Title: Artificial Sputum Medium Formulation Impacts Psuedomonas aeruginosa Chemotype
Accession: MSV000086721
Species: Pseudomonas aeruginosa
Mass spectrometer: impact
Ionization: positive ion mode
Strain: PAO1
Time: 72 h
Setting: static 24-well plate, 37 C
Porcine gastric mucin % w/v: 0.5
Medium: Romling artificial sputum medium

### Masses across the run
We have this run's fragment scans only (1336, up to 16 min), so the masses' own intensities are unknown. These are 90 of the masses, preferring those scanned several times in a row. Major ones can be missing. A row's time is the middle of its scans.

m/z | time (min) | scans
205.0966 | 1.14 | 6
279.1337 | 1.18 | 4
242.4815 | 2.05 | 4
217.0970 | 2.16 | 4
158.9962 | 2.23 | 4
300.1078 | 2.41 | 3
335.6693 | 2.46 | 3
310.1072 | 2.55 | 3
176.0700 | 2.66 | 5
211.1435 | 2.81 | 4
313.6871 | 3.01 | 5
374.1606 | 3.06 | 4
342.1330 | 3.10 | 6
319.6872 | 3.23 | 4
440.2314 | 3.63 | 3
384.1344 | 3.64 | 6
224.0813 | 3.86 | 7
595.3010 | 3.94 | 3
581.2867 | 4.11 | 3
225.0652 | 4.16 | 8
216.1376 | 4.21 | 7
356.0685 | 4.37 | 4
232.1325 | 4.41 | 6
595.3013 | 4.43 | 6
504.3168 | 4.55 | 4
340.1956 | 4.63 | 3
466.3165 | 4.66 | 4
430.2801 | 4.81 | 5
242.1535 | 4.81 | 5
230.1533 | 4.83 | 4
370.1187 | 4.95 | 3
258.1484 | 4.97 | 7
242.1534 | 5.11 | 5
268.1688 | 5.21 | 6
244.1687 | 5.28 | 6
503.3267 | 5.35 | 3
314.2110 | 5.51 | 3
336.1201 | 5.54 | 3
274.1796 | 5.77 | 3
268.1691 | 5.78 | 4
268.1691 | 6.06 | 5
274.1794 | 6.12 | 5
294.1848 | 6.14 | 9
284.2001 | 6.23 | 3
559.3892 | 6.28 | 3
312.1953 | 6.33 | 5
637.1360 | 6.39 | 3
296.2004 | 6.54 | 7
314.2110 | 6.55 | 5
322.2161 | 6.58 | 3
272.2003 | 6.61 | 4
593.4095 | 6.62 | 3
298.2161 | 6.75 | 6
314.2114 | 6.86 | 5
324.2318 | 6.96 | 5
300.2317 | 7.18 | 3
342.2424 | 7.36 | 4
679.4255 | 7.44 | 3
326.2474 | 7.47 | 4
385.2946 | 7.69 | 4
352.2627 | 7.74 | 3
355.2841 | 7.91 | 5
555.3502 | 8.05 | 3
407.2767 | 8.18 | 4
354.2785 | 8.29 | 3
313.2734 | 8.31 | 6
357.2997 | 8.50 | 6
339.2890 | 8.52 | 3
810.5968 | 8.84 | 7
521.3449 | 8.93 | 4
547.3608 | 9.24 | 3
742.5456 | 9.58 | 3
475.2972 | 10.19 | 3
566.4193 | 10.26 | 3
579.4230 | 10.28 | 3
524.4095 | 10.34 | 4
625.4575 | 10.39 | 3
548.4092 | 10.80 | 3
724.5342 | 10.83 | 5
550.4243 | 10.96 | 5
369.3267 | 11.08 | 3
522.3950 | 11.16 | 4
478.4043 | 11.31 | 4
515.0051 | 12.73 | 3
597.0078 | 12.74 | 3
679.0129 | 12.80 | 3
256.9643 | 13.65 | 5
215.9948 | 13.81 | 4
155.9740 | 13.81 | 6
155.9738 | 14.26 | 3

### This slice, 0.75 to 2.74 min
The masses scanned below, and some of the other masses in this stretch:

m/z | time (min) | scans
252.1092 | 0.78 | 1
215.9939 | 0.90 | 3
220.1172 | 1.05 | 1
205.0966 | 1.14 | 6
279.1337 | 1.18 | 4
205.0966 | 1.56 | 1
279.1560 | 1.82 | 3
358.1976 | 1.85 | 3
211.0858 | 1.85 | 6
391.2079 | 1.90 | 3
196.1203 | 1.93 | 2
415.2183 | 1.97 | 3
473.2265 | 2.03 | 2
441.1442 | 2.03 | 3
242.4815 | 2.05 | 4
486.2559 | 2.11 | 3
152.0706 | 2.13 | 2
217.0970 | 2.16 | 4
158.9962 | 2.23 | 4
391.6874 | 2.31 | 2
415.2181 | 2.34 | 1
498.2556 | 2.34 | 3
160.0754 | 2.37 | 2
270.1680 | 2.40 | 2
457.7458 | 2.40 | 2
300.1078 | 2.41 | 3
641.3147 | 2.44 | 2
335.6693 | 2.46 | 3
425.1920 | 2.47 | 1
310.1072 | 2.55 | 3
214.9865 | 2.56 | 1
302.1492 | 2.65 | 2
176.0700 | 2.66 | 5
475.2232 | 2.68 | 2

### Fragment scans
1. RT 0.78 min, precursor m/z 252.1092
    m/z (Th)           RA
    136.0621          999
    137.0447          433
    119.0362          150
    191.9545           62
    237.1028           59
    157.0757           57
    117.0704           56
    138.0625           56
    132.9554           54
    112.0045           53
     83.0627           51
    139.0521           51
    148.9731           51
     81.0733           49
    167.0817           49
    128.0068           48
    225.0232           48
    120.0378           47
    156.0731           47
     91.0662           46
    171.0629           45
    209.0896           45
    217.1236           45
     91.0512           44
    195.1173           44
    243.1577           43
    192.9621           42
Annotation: Ion C10H14N5O3+, likely [M+H]+ of C10H13N5O3; structure open.
Possible structures for C10H13N5O3 [M+H]+ (probability):
  cordycepin, Nc1ncnc2c1ncn2C1OC(CO)CC1O, p=0.22
  5'-deoxyadenosine, CC1OC(n2cnc3c(N)ncnc32)C(O)C1O, p=0.08
  not listed, p=0.70
Peak assignments:
  119.0362 = C7H5NO+•
  136.0621 = C5H6N5+ loss of C5H8O3
  137.0447 = C5H5N4O+ loss of C5H9NO2
  167.0817 = C8H11N2O2+ loss of C2H3N3O

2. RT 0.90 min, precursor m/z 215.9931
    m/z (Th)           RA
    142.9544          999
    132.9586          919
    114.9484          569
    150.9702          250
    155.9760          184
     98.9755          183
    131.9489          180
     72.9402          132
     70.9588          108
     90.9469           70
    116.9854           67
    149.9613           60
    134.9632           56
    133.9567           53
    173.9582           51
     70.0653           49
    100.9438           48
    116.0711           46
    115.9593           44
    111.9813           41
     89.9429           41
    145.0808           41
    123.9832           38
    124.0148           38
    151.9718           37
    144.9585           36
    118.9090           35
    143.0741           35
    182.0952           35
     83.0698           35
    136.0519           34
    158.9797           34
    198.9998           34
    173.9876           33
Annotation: Likely inorganic or metal-containing ion.

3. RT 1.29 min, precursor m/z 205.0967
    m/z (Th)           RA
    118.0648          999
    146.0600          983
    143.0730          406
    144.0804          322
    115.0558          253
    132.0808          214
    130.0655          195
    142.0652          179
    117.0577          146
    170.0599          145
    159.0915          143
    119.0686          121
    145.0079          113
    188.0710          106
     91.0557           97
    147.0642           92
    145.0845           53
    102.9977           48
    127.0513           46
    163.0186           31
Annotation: Neutral formula C11H12N2O2 ([M+H]+); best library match Tryptophan, SMILES c1[nH]c2ccccc2c1CC(N)C(=O)O. Compound class: Organoheterocyclic compounds / Indoles and derivatives.
Peak assignments:
  117.0577 = C8H7N+•
  118.0648 = C8H8N+ loss of C3H5NO2
  130.0655 = C9H8N+ indolylmethyl (quinolinium)
  132.0808 = C9H10N+ loss of C2H3NO2
  142.0652 = C10H8N+ loss of CH5NO2
  143.0730 = C10H9N+•
  144.0804 = C10H10N+ loss of CH3NO2
  146.0600 = C9H8NO+ loss of C2H5NO
  159.0915 = C10H11N2+ tryptophan immonium
  170.0599 = C11H8NO+ loss of H2O + NH3
  188.0710 = C11H10NO2+ loss of NH3

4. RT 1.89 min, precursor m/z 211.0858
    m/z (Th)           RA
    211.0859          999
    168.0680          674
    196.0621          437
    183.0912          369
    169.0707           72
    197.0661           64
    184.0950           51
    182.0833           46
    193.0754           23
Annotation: [M+H]+ of Pyocyanin (C13H10N2O); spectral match. c1cccc2nc3c(=O)cccc-3n(C)c12. (Organoheterocyclic compounds > Diazanaphthalenes).
Peak assignments:
  168.0680 = C11H8N2+•
  183.0912 = C12H11N2+ loss of CO
  193.0754 = C13H9N2+ loss of H2O
  196.0621 = C12H8N2O+•
  211.0859 = precursor

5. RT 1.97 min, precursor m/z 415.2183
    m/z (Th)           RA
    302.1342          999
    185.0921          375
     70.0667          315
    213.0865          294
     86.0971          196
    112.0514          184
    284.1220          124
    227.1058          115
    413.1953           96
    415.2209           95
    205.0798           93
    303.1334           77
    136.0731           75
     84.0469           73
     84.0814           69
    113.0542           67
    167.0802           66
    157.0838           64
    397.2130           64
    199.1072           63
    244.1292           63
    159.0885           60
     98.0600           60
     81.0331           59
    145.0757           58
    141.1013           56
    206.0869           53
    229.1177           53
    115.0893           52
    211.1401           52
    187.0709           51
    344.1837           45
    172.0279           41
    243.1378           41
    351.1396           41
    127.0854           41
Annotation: Ion C18H31N4O7+, likely [M+H]+ of C18H30N4O7; structure open.
Possible structures for C18H30N4O7 [M+H]+ (probability):
  CCC(C)C(N)C(=O)N1CCCC1C(=O)NC(CC(=O)O)C(=O)NC(C)C(=O)O (in silico), p=0.11
  CC(C)CC(N)C(=O)N1CCCC1C(=O)NC(CC(=O)O)C(=O)NC(C)C(=O)O (in silico), p=0.06
  not listed, p=0.83
Peak assignments:
  81.0331 = C5H5O+
  84.0814 = C5H10N+
  86.0971 = C5H12N+
  98.0600 = C5H8NO+
  127.0854 = C6H11N2O+
  141.1013 = C7H13N2O+
  145.0757 = C9H9N2+
  167.0802 = C8H11N2O2+
  185.0921 = C8H13N2O3+
  187.0709 = C7H11N2O4+
  199.1072 = C9H15N2O3+
  211.1401 = C6H19N4O4+
  213.0865 = C9H13N2O4+
  227.1058 = C15H15O2+
  229.1177 = C10H17N2O4+ loss of C8H14N2O3
  243.1378 = C16H19O2+
  244.1292 = C10H18N3O4+ loss of C8H13NO3
  284.1220 = C12H18N3O5+ loss of C6H13NO2
  302.1342 = C12H20N3O6+ loss of C6H11NO
  303.1334 = C16H19N2O4+
  415.2209 = precursor

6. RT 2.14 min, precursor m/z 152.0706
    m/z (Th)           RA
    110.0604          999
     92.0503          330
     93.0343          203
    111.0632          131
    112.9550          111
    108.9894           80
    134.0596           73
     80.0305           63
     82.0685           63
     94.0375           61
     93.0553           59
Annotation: Acetaminophen, CC(=O)Nc1ccc(O)cc1; C8H9NO2, [M+H]+. No standard was run.
Possible structures for C8H9NO2 [M+H]+ (probability):
  Acetaminophen, CC(=O)Nc1ccc(O)cc1, p=0.91
  not listed, p=0.09
Peak assignments:
  92.0503 = C6H6N+ loss of C2H4O2
  93.0343 = C6H5O+ loss of C2H5NO
  110.0604 = C6H8NO+ loss of C2H2O
  134.0596 = C8H8NO+ loss of H2O

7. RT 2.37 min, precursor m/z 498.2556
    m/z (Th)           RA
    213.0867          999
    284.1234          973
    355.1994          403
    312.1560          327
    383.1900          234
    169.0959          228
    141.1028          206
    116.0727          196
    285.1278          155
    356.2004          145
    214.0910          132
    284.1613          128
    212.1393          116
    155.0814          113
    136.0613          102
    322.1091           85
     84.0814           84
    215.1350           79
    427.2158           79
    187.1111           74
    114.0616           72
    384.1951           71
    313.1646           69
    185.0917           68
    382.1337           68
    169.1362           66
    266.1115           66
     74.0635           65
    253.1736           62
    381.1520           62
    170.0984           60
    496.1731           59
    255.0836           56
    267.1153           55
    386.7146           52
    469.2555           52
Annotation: Ion C22H36N5O8+, likely [M+H]+ of C22H35N5O8; structure open. Likely class: Polypeptides.
Possible structures for C22H35N5O8 [M+H]+ (probability):
  CC(N)C(=O)N1CCCC1C(=O)NC(CC(=O)O)C(=O)NC(C(=O)N1CCCC1C(=O)O)C(C)C (in silico), p=0.20
  not listed, p=0.80
Peak assignments:
  84.0814 = C5H10N+
  141.1028 = C7H13N2O+
  155.0814 = C7H11N2O2+
  185.0917 = C8H13N2O3+
  187.1111 = C13H15O+
  212.1393 = C10H18N3O2+
  213.0867 = C9H13N2O4+
  266.1115 = C12H16N3O4+
  284.1234 = C12H18N3O5+
  312.1560 = C14H22N3O5+ loss of C8H14N2O3
  313.1646 = C16H25O6+ loss of C6H11N5O2
  382.1337 = C15H20N5O7+ loss of C7H16O
  383.1900 = C17H27N4O6+ loss of C5H9NO2
  427.2158 = C19H31N4O7+ loss of C3H5NO

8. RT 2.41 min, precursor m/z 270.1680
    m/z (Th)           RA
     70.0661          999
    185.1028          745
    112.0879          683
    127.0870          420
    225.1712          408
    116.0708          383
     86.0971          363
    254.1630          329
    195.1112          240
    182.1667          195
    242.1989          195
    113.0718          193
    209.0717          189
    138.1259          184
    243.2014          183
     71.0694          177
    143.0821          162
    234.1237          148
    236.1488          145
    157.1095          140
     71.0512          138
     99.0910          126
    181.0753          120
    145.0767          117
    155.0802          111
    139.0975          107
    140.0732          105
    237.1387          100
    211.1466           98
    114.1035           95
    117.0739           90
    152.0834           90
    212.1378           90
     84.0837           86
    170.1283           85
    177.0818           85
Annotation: Ion formula probably C14H24NO4+. This spectrum alone may not be enough to confirm it.

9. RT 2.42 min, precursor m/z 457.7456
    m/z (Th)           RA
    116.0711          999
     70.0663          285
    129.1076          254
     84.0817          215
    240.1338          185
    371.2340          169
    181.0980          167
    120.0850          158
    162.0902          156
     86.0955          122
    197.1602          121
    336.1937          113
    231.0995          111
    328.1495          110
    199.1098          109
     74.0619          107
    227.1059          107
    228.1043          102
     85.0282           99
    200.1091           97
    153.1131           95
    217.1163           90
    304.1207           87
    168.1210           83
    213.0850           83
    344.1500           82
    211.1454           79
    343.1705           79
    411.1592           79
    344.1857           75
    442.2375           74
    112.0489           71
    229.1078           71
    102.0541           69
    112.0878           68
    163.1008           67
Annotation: Fragments with one fitting formula: 116.0711 C5H10NO2+, 102.0541 C4H8NO2+, 86.0955 C5H12N+, 85.0282 C4H5O2+.

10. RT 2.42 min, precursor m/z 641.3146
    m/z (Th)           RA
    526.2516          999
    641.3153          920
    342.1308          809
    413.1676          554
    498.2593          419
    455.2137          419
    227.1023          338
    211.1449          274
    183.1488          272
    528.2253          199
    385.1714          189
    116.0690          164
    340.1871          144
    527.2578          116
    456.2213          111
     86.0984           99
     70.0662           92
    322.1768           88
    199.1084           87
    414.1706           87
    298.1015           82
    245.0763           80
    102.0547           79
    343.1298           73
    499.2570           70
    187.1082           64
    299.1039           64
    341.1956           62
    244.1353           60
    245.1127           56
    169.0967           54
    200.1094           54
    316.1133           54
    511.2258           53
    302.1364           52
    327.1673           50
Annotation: Ion C28H45N6O11+, likely [M+H]+ of C28H44N6O11; structure open.
Possible structures for C28H44N6O11 [M+H]+ (probability):
  CCC(C)C(N)C(=O)N1CCCC1C(=O)NC(CCC(=O)O)C(=O)NC(CC(=O)O)C(=O)NC(C)C(=O)N1CCCC1C(=O)O (in silico), p=0.12
  not listed, p=0.88
Peak assignments:
  102.0547 = C4H8NO2+
  169.0967 = C8H13N2O2+
  183.1488 = C10H19N2O+
  187.1082 = C8H15N2O3+
  199.1084 = C9H15N2O3+
  211.1449 = C11H19N2O2+
  322.1768 = C16H24N3O4+
  340.1871 = C16H26N3O5+
  455.2137 = C20H31N4O8+ loss of C8H14N2O3
  456.2213 = C22H34NO9+ loss of C6H11N5O2
  498.2593 = C27H36N3O6+
  499.2570 = C26H35N4O6+
  511.2258 = C24H35N2O10+ loss of C4H10N4O
  526.2516 = C23H36N5O9+ loss of C5H9NO2
  641.3153 = precursor

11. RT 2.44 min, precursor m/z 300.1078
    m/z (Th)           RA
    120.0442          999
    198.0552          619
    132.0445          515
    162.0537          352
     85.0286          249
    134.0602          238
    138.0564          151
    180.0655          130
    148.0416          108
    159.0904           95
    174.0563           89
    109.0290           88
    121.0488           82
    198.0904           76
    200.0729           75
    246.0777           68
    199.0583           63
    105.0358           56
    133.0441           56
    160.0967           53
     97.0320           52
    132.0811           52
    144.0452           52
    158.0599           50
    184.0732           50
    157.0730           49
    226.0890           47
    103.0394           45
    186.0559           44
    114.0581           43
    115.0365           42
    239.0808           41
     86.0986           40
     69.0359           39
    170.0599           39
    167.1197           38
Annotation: Ion C13H18NO7+, likely [M+H]+ of C13H17NO7; structure open.
Possible structures for C13H17NO7 [M+H]+ (probability):
  O=C(O)c1ccccc1NC1OC(CO)C(O)C(O)C1O, p=0.41
  2-[(3,4,5,6-tetrahydroxy-2-oxohexyl)amino]benzoic acid, O=C(O)c1ccccc1NCC(=O)C(O)C(O)C(O)CO, p=0.14
  not listed, p=0.45
Peak assignments:
  85.0286 = C4H5O2+
  103.0394 = C4H7O3+ loss of C9H11NO4
  109.0290 = C6H5O2+ loss of C7H13NO5
  120.0442 = C7H6NO+ loss of C6H12O6
  132.0445 = C8H6NO+ loss of C5H12O6
  132.0811 = C9H10N+ loss of C4H8O7
  134.0602 = C8H8NO+ loss of C5H10O6
  144.0452 = C9H6NO+
  158.0599 = C10H8NO+
  160.0967 = C7H14NO3+ loss of C6H4O4
  162.0537 = C9H8NO2+ loss of C4H10O5
  180.0655 = C9H10NO3+ loss of C4H8O4
  186.0559 = C11H8NO2+
  198.0552 = C12H8NO2+

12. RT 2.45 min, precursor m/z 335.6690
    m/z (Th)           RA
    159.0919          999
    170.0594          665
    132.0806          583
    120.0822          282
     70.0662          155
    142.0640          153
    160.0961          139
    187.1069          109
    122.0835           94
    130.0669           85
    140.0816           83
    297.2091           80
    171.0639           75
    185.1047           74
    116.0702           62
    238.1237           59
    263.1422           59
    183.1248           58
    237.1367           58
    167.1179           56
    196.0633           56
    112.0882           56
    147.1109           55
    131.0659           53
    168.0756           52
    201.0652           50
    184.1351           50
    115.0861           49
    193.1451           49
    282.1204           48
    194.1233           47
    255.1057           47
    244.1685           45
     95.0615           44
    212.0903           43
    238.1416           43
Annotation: Fragments with one fitting formula: 132.0806 C9H10N+, 116.0702 C5H10NO2+.

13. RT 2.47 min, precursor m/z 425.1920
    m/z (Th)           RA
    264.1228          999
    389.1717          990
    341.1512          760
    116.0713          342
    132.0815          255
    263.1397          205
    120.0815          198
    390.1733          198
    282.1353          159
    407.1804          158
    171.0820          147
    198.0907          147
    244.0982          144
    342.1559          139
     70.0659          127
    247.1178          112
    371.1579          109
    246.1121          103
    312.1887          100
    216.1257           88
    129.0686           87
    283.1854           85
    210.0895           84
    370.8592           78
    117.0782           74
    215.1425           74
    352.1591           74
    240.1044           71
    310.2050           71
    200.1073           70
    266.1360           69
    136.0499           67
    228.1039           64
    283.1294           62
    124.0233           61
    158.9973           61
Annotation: Ion C20H29N2O8+, likely [M+H]+ of C20H28N2O8; structure open. Likely class: Carboxylic acids and derivatives.
Possible structures for C20H28N2O8 [M+H]+ (probability):
  O=C(CNC(Cc1ccccc1)C(=O)N1CCCC1C(=O)O)C(O)C(O)C(O)CO (in silico), p=0.19
  O=C(O)C1CCCN1C(=O)C(Cc1ccccc1)NCC1(O)OC(CO)C(O)C1O (in silico), p=0.04
  not listed, p=0.77
Peak assignments:
  70.0659 = C4H8N+
  116.0713 = C5H10NO2+
  120.0815 = C8H10N+
  124.0233 = C2H6NO5+
  132.0815 = C9H10N+
  198.0907 = C13H12NO+
  200.1073 = C13H14NO+
  215.1425 = C15H19O+
  244.0982 = C17H12N2+•
  246.1121 = C14H16NO3+ loss of C6H13NO5
  247.1178 = C11H19O6+ loss of C9H10N2O2
  263.1397 = C14H19N2O3+ loss of C6H10O5
  264.1228 = C14H18NO4+ loss of C6H11NO4
  282.1353 = C17H18N2O2+•
  283.1294 = C13H19N2O5+ loss of C7H10O3
  341.1512 = C19H21N2O4+
  371.1579 = C20H23N2O5+ loss of 3 H2O
  389.1717 = C20H25N2O6+ loss of 2 H2O
  407.1804 = C20H27N2O7+ loss of H2O

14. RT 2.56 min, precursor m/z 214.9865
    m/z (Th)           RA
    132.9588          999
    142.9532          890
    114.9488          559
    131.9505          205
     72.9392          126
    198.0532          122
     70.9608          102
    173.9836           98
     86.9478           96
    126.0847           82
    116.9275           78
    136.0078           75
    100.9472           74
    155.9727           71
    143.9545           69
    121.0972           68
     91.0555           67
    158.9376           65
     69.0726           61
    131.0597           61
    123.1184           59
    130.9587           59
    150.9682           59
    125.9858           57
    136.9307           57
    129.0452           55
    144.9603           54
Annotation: Likely inorganic or metal-containing ion.

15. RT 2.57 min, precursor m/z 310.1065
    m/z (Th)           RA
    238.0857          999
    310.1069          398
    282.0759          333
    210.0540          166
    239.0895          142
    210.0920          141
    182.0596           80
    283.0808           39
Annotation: Ion formula probably C18H16NO4+.
Peak assignments:
  182.0596 = C12H8NO+ loss of C6H8O3
  210.0540 = C13H8NO2+ loss of C5H8O2
  210.0920 = C14H12NO+ loss of C4H4O3
  238.0857 = C15H12NO2+ loss of C3H4O2
  282.0759 = C16H12NO4+ loss of C2H4
  310.1069 = precursor

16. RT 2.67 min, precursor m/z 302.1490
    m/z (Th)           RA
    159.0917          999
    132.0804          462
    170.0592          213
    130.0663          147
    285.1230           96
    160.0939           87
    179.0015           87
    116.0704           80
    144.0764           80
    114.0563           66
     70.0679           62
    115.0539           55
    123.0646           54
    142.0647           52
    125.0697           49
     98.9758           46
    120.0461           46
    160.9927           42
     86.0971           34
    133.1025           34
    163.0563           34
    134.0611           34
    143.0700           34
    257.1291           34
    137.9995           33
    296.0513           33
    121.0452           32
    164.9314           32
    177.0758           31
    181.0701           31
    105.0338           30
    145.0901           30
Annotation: [M+H]+ of C16H19N3O3; probably trp-pro, NC(Cc1c[nH]c2ccccc12)C(=O)N1CCCC1C(=O)O or a near isomer. Likely class: Carboxylic acids and derivatives.
Peak assignments:
  115.0539 = C9H7+ loss of C7H13N3O3
  116.0704 = C5H10NO2+ loss of C11H10N2O
  132.0804 = C9H10N+ loss of C7H10N2O3
  142.0647 = C10H8N+ loss of C6H12N2O3
  144.0764 = C5H10N3O2+ loss of C11H10O
  159.0917 = C10H11N2+ loss of C6H9NO3
  170.0592 = C11H8NO+ loss of C5H12N2O2
  285.1230 = C16H17N2O3+ loss of NH3

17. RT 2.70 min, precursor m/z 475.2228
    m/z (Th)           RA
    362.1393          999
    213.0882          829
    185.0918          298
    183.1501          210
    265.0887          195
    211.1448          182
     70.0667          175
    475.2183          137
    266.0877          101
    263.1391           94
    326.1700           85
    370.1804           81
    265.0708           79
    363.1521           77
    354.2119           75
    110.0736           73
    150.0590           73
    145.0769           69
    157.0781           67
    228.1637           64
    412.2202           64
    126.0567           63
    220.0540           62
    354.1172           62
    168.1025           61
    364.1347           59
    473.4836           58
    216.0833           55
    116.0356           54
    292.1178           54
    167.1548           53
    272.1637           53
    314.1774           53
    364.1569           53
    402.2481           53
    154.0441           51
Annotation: Ion C20H35N4O7S+, likely [M+H]+ of C20H34N4O7S; structure open. This scan alone may not settle the call.
Peak assignments:
  145.0769 = C9H9N2+
  150.0590 = C5H12NO2S+
  167.1548 = C10H19N2+
  168.1025 = C9H14NO2+
  185.0918 = C8H13N2O3+
  211.1448 = C11H19N2O2+
  213.0882 = C12H11N3O+•
  220.0540 = C10H10N3OS+
  263.1391 = C14H19N2O3+
  265.0708 = C13H13O6+
  265.0887 = C14H17O3S+
  266.0877 = C12H14N2O5+•
  272.1637 = C17H22NO2+
  292.1178 = C15H18NO5+
  314.1774 = C16H28NO3S+ loss of C4H7N3O4
  364.1569 = C19H26NO4S+
  475.2183 = precursor

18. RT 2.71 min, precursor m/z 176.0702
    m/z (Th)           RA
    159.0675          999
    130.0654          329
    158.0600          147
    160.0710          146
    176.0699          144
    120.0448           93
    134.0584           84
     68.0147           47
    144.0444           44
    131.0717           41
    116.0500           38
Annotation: Ion C10H10NO2+, likely [M+H]+ of C10H9NO2; structure open. Likely class: Quinolines and derivatives.
Possible structures for C10H9NO2 [M+H]+ (probability):
  1-hydroxy-2-methylquinolin-4-one, Cc1cc(=O)c2ccccc2n1O, p=0.46
  not listed, p=0.54
Peak assignments:
  120.0448 = C7H6NO+ loss of C3H4O
  130.0654 = C9H8N+ loss of CH2O2
  144.0444 = C9H6NO+ loss of CH4O
  158.0600 = C10H8NO+ loss of H2O
  159.0675 = C10H9NO+•
  176.0699 = precursor

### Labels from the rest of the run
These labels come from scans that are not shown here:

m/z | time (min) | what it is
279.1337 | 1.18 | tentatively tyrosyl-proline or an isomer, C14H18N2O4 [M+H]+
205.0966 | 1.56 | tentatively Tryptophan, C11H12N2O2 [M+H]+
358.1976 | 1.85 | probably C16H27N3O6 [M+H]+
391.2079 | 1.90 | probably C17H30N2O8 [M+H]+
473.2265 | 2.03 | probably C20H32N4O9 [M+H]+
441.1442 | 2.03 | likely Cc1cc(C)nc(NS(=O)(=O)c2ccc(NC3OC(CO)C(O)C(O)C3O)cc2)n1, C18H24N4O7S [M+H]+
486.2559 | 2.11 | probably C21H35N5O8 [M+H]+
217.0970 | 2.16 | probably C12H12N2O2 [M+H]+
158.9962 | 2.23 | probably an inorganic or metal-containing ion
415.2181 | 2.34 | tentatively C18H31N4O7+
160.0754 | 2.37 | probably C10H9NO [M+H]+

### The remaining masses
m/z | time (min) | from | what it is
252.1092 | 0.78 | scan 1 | probably C10H13N5O3 [M+H]+
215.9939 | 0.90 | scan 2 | probably an inorganic or metal-containing ion
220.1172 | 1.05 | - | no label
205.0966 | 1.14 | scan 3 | putatively Tryptophan, C11H12N2O2 [M+H]+
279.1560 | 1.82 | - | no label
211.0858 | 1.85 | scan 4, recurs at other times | putatively Pyocyanin, C13H10N2O [M+H]+ (perhaps background, or a peak's tail)
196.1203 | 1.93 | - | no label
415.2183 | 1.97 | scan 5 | probably C18H30N4O7 [M+H]+
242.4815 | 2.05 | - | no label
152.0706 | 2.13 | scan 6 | Acetaminophen, C8H9NO2 [M+H]+
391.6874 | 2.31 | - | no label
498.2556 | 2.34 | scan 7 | probably C22H35N5O8 [M+H]+
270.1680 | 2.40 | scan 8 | tentatively C14H24NO4+
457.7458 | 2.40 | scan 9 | no label
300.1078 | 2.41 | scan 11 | probably C13H17NO7 [M+H]+
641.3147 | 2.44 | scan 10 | probably C28H44N6O11 [M+H]+
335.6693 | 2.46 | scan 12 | no label
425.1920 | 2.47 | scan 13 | probably C20H28N2O8 [M+H]+
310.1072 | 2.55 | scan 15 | tentatively C18H16NO4+
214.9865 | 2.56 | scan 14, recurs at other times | probably an inorganic or metal-containing ion (perhaps background, or a peak's tail)
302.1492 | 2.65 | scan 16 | likely trp-pro or an isomer, C16H19N3O3 [M+H]+
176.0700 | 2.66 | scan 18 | probably C10H9NO2 [M+H]+
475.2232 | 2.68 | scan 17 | probably C20H34N4O7S [M+H]+